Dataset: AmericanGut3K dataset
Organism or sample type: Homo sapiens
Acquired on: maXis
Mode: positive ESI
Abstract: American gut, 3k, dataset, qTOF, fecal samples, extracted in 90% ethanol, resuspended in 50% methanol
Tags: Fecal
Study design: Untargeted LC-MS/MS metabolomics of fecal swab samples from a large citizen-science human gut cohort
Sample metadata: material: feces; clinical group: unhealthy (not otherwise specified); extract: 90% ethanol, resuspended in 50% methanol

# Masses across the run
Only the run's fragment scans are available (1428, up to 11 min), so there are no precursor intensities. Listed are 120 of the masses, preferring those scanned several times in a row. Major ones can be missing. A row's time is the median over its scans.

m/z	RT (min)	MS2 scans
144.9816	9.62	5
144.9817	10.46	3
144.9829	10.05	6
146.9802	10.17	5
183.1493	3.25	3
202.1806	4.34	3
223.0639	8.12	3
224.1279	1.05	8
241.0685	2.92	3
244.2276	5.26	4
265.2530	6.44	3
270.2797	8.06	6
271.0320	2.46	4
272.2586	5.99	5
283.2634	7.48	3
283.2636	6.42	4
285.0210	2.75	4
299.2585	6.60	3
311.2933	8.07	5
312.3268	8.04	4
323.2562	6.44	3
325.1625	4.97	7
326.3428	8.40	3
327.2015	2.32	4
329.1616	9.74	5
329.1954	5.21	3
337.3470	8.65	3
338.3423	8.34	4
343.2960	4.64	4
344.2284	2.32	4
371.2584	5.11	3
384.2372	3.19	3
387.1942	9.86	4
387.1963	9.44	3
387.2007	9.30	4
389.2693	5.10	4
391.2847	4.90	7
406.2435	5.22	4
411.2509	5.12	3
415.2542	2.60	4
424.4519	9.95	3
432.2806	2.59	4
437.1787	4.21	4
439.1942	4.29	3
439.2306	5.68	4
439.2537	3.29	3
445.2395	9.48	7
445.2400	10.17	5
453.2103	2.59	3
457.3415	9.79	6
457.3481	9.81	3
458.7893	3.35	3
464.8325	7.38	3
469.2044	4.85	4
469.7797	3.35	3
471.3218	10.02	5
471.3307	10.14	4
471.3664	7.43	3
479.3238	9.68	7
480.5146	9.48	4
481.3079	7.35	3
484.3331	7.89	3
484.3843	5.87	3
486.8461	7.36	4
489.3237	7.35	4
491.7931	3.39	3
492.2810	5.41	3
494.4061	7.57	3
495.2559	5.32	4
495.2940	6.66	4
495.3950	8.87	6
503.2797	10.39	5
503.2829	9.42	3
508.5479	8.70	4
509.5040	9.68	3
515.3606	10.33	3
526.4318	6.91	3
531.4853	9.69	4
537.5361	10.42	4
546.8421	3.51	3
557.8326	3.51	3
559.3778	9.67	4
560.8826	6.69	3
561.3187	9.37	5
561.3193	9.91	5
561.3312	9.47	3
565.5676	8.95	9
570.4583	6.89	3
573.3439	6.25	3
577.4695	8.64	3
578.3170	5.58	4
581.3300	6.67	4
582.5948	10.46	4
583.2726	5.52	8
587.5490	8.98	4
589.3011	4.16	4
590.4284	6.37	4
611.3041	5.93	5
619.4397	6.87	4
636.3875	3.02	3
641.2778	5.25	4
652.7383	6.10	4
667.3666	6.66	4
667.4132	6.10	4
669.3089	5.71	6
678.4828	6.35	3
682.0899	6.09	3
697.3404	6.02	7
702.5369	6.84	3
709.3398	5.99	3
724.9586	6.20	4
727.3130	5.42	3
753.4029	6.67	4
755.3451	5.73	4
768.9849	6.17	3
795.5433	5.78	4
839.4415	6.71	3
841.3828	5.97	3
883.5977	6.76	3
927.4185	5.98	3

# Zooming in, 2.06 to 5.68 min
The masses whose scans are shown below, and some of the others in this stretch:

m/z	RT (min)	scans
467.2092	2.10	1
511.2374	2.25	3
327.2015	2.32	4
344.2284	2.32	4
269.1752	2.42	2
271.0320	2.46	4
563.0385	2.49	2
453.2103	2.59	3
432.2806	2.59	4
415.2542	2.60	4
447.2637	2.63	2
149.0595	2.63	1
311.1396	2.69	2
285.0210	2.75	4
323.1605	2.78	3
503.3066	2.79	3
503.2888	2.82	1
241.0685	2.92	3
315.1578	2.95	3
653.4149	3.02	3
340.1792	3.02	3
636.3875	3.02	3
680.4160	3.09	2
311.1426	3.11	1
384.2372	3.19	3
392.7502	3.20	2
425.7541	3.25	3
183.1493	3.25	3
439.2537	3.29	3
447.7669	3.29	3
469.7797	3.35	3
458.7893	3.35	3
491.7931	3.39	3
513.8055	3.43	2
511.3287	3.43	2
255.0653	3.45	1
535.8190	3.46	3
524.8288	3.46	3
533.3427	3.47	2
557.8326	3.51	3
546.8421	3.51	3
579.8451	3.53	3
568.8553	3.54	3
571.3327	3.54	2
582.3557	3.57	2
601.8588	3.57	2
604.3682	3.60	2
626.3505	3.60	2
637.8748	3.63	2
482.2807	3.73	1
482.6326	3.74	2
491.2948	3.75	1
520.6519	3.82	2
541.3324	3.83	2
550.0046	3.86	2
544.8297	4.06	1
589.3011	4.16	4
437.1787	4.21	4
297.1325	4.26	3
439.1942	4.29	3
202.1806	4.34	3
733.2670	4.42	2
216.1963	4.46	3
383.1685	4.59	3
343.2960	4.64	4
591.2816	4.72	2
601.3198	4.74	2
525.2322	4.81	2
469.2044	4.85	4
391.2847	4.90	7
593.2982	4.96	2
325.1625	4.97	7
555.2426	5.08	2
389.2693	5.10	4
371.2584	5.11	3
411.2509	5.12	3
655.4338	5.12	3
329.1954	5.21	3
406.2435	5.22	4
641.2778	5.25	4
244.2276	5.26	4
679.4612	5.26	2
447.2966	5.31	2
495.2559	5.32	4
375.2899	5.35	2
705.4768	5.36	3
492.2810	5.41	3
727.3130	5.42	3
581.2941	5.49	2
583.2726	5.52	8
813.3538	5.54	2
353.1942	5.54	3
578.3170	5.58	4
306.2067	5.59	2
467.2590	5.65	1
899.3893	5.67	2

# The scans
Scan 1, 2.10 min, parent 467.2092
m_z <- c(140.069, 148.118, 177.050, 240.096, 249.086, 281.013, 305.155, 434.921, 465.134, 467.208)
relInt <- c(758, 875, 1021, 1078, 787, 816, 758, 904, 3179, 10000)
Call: Tentative composition C18H36NaO12+. This ion alone may not settle the call.

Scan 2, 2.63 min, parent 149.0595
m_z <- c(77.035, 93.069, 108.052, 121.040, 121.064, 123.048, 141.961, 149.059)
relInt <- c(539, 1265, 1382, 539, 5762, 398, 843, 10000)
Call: C9H9O2+; most likely C9H8O2 as [M+H]+. No structure assigned. Estimated probability 0.84.
Peaks:
- 93.069 C7H9+ loss of C2O2
- 121.064 C8H9O+ loss of CO
- 149.059 precursor

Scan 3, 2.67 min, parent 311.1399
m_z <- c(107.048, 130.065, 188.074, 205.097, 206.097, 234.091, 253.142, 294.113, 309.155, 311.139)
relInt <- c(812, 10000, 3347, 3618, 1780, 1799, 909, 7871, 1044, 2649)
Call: [M+H]+ of C18H18N2O3; a weak lead is O=C(O)C(Cc1c[nH]c2ccccc12)NCc1ccc(O)cc1 or something close to it. Estimated probability 0.51.
Peaks:
- 107.048 C7H7O+
- 130.065 C9H8N+
- 205.097 C11H13N2O2+
- 206.097 C15H12N+
- 234.091 C16H12NO+ loss of C2H7NO2
- 294.113 C18H16NO3+ loss of NH3
- 311.139 precursor
Candidates for C18H18N2O3 [M+H]+, with the chance of each:
- O=C(O)C(Cc1c[nH]c2ccccc12)NCc1ccc(O)cc1 0.30
- other 0.70

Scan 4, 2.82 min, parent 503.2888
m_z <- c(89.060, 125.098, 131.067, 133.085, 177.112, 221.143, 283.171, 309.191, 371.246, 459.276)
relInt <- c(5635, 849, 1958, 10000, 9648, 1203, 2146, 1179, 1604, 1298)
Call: Mass differences fit C5H8O4 to 371.246. Small ions: 89.060 C4H9O2+. Formula: undetermined. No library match.

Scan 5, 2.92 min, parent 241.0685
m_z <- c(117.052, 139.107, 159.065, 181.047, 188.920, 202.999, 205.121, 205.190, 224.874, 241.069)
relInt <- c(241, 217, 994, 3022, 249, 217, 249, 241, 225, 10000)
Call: [M+Na]+ of C9H14O6, probably triacetin, CC(=O)OCC(COC(C)=O)OC(C)=O. Estimated probability 0.84. Likely class: Glycerolipids. This scan alone may not settle the call.
Peaks:
- 159.065 C7H11O4+ loss of C2H3NaO2
- 181.047 C7H10NaO4+ loss of C2H4O2
- 241.069 precursor
Candidates for C9H14O6 [M+Na]+, with the chance of each:
- triacetin, CC(=O)OCC(COC(C)=O)OC(C)=O 0.84
- other 0.16

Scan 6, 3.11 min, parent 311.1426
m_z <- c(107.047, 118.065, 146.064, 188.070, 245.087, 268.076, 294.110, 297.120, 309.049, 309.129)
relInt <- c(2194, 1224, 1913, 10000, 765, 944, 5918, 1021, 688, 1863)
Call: Small ions: 118.065 C8H8N+. Formula: undetermined. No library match.

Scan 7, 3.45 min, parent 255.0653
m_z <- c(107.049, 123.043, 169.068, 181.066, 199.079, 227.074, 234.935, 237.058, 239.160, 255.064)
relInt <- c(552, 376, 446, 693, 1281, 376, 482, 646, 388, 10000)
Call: C15H11O4+; most likely C15H10O4 as [M+H]+. No structure assigned.

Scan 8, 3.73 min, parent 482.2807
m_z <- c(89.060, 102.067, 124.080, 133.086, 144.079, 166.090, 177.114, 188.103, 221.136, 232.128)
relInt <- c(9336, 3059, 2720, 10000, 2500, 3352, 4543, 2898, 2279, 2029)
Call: Small ions: 89.060 C4H9O2+. Formula: undetermined. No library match.

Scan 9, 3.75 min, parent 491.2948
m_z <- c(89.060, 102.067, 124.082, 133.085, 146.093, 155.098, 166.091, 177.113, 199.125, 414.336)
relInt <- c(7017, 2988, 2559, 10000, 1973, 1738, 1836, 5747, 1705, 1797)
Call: Small ions: 89.060 C4H9O2+. Formula: undetermined. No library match.

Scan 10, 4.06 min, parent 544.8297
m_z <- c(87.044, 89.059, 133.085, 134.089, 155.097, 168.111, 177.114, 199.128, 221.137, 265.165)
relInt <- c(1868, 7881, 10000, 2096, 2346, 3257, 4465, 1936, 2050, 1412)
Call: Small ions: 89.059 C4H9O2+, 87.044 C4H7O2+. Formula: undetermined. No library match.

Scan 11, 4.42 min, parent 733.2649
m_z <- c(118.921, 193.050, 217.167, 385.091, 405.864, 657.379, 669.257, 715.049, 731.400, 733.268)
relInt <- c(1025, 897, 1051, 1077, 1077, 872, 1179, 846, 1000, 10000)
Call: Tentative composition C34H46NaO16+. This scan alone may not settle the call.

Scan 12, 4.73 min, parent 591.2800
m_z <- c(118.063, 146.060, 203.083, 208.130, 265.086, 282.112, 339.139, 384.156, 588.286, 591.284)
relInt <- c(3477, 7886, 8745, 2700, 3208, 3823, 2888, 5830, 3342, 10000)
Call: Formula: undetermined. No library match.

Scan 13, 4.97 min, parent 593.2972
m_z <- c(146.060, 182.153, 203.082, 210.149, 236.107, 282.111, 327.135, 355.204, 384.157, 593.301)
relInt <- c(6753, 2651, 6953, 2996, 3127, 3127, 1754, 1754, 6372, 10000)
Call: Formula: undetermined. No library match.

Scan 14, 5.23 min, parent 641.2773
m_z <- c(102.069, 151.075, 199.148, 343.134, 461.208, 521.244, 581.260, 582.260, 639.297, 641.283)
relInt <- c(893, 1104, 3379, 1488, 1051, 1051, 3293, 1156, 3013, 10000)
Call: Formula: undetermined. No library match.

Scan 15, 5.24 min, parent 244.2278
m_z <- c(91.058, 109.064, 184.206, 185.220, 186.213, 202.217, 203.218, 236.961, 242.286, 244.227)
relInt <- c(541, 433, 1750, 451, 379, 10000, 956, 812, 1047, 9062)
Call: The ion is C14H30NO2+. This scan alone may not settle the call. Estimated probability 0.96.
Peaks:
- 109.064 C7H9O+
- 184.206 C12H26N+ loss of C2H4O2
- 202.217 C12H28NO+ loss of C2H2O
- 244.227 precursor

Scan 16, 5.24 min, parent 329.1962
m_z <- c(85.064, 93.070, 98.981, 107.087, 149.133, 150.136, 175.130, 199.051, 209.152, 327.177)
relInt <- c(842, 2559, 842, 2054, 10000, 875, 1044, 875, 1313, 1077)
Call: C17H29O6+; most likely C17H28O6 as [M+H]+. No structure assigned. This scan alone may not settle the call. Estimated probability 0.73.
Peaks:
- 85.064 C5H9O+
- 93.070 C7H9+
- 149.133 C11H17+

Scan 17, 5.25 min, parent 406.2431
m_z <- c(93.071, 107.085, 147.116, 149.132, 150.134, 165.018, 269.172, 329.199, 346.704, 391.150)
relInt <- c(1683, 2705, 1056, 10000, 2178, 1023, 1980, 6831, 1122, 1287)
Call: Tentative composition C19H36NO8+.

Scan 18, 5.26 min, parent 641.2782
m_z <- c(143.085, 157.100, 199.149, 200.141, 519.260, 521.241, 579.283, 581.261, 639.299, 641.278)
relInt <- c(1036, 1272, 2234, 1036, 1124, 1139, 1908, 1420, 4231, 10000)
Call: Small ions: 143.085 C11H11+. Formula: undetermined. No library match.

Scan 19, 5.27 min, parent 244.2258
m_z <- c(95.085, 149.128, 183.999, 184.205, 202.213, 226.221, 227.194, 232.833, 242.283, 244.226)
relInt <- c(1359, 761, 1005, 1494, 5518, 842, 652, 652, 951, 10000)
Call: The ion is C14H30NO2+. This scan alone may not settle the call.

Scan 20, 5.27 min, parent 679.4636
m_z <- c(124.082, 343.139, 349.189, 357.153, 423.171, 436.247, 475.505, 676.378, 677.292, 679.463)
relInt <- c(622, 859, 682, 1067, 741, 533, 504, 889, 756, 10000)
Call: Tentative composition C33H68NaO12+. This ion alone may not settle the call.

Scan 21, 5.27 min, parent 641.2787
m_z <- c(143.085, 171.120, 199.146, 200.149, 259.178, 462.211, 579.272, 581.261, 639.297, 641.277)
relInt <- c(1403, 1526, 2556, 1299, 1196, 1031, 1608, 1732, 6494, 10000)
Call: Small ions: 143.085 C11H11+. Formula: undetermined. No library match.

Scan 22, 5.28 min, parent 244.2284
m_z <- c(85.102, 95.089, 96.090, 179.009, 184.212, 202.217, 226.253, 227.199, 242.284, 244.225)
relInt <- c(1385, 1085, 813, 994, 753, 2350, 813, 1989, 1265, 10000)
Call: The ion is C14H30NO2+. This scan alone may not settle the call.

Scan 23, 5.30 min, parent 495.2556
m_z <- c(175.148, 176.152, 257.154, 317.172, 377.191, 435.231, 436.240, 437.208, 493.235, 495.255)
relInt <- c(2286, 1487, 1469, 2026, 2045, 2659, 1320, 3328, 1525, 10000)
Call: Tentative composition C24H40NaO9+. This scan alone may not settle the call.

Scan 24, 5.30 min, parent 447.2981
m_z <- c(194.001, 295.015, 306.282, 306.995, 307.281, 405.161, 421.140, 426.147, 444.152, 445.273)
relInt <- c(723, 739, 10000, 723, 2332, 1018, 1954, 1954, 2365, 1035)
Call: Tentative composition C22H44N2O5P+. This ion alone may not settle the call. Some main peaks are unassigned, so the spectrum may be mixed.

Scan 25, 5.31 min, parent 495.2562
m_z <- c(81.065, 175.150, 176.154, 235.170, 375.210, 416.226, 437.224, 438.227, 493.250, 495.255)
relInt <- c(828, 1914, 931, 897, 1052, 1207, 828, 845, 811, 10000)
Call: Tentative composition C24H40NaO9+. This scan alone may not settle the call.

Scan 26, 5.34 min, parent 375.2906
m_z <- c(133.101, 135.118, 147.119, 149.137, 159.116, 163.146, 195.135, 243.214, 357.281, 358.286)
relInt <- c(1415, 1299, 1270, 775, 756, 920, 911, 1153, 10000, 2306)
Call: Tentative composition C24H39O3+. This scan alone may not settle the call.

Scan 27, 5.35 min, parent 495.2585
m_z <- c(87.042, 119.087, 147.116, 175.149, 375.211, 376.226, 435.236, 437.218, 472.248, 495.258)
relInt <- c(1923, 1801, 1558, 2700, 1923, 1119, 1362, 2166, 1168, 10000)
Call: Tentative composition C24H40NaO9+. This scan alone may not settle the call.

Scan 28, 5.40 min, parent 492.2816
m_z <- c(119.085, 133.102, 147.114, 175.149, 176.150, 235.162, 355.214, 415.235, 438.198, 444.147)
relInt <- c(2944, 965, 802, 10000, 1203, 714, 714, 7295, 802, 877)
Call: C23H42NO10+; most likely C23H38O10 as [M+NH4]+. No structure assigned. This scan alone may not settle the call. Estimated probability 0.87.
Peaks:
- 119.085 C9H11+
- 175.149 C13H19+

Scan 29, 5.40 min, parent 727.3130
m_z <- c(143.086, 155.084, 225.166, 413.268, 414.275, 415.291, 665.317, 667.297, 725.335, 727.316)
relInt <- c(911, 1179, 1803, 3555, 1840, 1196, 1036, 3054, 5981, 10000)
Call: Tentative composition C33H52NaO16+. This ion alone may not settle the call.

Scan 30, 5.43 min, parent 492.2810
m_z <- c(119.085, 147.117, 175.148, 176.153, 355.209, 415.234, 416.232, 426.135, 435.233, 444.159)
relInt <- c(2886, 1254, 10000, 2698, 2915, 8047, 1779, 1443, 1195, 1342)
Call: C23H42NO10+; most likely C23H38O10 as [M+NH4]+. No structure assigned. This scan alone may not settle the call. Estimated probability 0.87.
Peaks:
- 119.085 C9H11+
- 147.117 C11H15+
- 175.148 C13H19+
- 355.209 C19H31O6+
- 415.234 C21H35O8+ loss of C2H7NO2

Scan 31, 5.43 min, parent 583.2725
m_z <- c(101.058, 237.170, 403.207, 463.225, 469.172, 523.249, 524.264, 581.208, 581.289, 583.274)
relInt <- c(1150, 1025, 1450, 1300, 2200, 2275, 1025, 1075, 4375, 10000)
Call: Tentative composition C27H44NaO12+. This scan alone may not settle the call.

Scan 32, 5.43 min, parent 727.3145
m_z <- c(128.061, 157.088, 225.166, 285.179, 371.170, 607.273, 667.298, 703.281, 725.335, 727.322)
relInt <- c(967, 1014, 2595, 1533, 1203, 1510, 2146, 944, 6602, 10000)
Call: Formula: undetermined. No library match.

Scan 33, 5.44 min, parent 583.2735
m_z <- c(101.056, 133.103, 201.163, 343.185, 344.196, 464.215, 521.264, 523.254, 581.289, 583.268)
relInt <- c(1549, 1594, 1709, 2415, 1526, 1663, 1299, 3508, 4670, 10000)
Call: Formula: undetermined. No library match.

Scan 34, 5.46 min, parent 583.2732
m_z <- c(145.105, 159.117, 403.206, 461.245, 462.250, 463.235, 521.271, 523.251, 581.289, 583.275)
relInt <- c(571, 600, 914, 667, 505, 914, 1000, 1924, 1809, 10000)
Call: Tentative composition C27H44NaO12+. This scan alone may not settle the call.

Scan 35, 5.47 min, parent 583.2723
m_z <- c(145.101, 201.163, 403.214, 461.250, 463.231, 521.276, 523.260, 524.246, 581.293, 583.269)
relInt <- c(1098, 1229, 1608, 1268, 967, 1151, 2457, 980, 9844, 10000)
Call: Tentative composition C27H44NaO12+. This scan alone may not settle the call.

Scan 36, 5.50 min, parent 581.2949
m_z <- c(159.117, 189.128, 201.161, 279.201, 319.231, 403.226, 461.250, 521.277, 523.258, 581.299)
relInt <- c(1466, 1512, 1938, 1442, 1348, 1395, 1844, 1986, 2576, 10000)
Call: Small ions: 159.117 C12H15+. Formula: undetermined. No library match.

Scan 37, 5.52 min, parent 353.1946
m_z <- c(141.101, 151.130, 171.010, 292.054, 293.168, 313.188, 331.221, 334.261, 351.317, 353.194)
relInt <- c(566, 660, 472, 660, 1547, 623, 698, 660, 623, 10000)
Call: Tentative composition C17H30NaO6+. This scan alone may not settle the call.

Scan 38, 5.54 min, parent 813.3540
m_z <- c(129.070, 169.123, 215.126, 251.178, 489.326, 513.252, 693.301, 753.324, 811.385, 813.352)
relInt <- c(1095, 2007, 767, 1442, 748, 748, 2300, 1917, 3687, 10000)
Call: Small ions: 129.070 C10H9+. Formula: undetermined. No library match.

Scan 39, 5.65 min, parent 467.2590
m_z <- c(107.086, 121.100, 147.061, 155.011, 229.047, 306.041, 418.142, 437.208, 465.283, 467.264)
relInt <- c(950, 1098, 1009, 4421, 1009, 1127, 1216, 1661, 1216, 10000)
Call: Small ions: 121.100 C9H13+, 107.086 C8H11+. Formula: undetermined. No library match.

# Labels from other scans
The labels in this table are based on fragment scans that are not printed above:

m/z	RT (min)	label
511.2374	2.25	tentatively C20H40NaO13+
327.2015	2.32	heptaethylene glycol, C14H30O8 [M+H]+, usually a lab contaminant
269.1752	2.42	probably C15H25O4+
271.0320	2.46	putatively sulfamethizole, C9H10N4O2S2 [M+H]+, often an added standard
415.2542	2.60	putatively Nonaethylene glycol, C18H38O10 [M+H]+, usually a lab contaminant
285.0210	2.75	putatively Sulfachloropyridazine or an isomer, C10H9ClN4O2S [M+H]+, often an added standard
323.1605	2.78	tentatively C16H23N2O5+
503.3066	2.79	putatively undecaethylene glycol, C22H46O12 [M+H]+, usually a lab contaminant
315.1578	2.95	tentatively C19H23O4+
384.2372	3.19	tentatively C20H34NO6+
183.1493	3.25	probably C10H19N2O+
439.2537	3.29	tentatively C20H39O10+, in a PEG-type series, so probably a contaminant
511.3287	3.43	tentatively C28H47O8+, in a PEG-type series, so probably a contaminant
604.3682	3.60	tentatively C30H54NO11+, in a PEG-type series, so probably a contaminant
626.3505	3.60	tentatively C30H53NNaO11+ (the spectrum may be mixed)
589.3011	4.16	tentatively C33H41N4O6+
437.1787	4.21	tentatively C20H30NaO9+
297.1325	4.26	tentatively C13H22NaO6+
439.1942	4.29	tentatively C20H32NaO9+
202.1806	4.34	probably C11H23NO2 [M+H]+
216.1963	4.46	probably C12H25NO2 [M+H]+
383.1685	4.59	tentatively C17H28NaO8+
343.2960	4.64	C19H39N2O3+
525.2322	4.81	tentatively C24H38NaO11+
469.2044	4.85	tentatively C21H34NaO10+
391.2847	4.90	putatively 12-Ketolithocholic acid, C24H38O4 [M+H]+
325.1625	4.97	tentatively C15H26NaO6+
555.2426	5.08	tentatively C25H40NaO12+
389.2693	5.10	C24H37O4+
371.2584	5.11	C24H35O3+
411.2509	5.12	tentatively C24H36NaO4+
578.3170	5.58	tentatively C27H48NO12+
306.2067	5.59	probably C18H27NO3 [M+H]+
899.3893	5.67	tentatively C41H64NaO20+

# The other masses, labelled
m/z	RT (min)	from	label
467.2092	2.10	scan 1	tentatively C18H36NaO12+
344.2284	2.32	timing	probably [M+NH4]+ of the molecule that gives 327.2015 (heptaethylene glycol), usually a lab contaminant
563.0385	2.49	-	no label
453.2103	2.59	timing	probably [M+K]+ of the molecule that gives 415.2542 (putatively Nonaethylene glycol), usually a lab contaminant
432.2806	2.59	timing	probably [M+NH4]+ of the molecule that gives 415.2542 (putatively Nonaethylene glycol), usually a lab contaminant
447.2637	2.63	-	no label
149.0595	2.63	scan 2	probably C9H8O2 [M+H]+
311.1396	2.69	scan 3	tentatively O=C(O)C(Cc1c[nH]c2ccccc12)NCc1ccc(O)cc1 or an isomer, C18H18N2O3 [M+H]+
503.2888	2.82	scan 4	no label
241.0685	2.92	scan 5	likely triacetin, C9H14O6 [M+Na]+
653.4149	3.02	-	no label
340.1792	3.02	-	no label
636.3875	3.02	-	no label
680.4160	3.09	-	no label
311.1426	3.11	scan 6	no label
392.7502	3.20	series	probably an ethoxylated polymer, in a series with steps of C2H4O
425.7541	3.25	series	probably an ethoxylated polymer, in a series with steps of C2H4O
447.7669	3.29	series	probably an ethoxylated polymer, in a series with steps of C2H4O
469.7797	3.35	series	probably an ethoxylated polymer, in a series with steps of C2H4O
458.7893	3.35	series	probably an ethoxylated polymer, in a series with steps of C2H4O
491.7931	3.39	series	probably an ethoxylated polymer, in a series with steps of C2H4O
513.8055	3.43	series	probably an ethoxylated polymer, in a series with steps of C2H4O
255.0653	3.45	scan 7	probably C15H10O4 [M+H]+
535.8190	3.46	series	probably an ethoxylated polymer, in a series with steps of C2H4O
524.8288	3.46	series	probably an ethoxylated polymer, in a series with steps of C2H4O
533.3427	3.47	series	probably an ethoxylated polymer, in a series with steps of C2H4O
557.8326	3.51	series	probably an ethoxylated polymer, in a series with steps of C2H4O
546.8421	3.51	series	probably an ethoxylated polymer, in a series with steps of C2H4O
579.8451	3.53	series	probably an ethoxylated polymer, in a series with steps of C2H4O
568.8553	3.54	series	probably an ethoxylated polymer, in a series with steps of C2H4O
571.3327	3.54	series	probably an ethoxylated polymer, in a series with steps of C2H4O
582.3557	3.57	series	probably an ethoxylated polymer, in a series with steps of C2H4O
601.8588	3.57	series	probably an ethoxylated polymer, in a series with steps of C2H4O
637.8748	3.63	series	probably an ethoxylated polymer, in a series with steps of C2H4O
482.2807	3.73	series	probably an ethoxylated polymer, in a series with steps of C2H4O
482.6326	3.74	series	probably an ethoxylated polymer, in a series with steps of C2H4O
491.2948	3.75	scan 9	no label
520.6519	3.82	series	probably an ethoxylated polymer, in a series with steps of C2H4O
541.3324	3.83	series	probably an ethoxylated polymer, in a series with steps of C2H4O
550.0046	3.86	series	probably an ethoxylated polymer, in a series with steps of C2H4O
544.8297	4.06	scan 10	no label
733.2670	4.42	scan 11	tentatively C34H46NaO16+, in a PEG-type series, so probably a contaminant
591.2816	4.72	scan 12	no label
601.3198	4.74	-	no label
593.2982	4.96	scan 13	no label
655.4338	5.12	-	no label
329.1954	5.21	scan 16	probably C17H28O6 [M+H]+
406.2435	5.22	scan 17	tentatively C19H36NO8+
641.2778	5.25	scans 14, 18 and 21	no label
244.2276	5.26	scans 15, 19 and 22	probably C14H30NO2+
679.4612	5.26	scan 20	tentatively C33H68NaO12+
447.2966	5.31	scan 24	tentatively C22H44N2O5P+ (the spectrum may be mixed)
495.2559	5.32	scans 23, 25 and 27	tentatively C24H40NaO9+
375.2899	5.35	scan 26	tentatively C24H39O3+
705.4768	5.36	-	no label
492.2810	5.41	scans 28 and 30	probably C23H38O10 [M+NH4]+
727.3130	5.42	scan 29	tentatively C33H52NaO16+
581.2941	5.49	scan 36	no label
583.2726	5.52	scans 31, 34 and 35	tentatively C27H44NaO12+
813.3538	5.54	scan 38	no label
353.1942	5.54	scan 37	tentatively C17H30NaO6+
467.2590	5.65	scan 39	no label

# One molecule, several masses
- At 2.32 min, 2 masses probably come from one molecule, heptaethylene glycol (C14H30O8), usually a lab contaminant: 327.2015 [M+H]+ and 344.2284 [M+NH4]+.
- At 2.60 min, 3 masses probably come from one molecule, putatively Nonaethylene glycol (C18H38O10), usually a lab contaminant: 415.2542 [M+H]+, 432.2806 [M+NH4]+ and 453.2103 [M+K]+.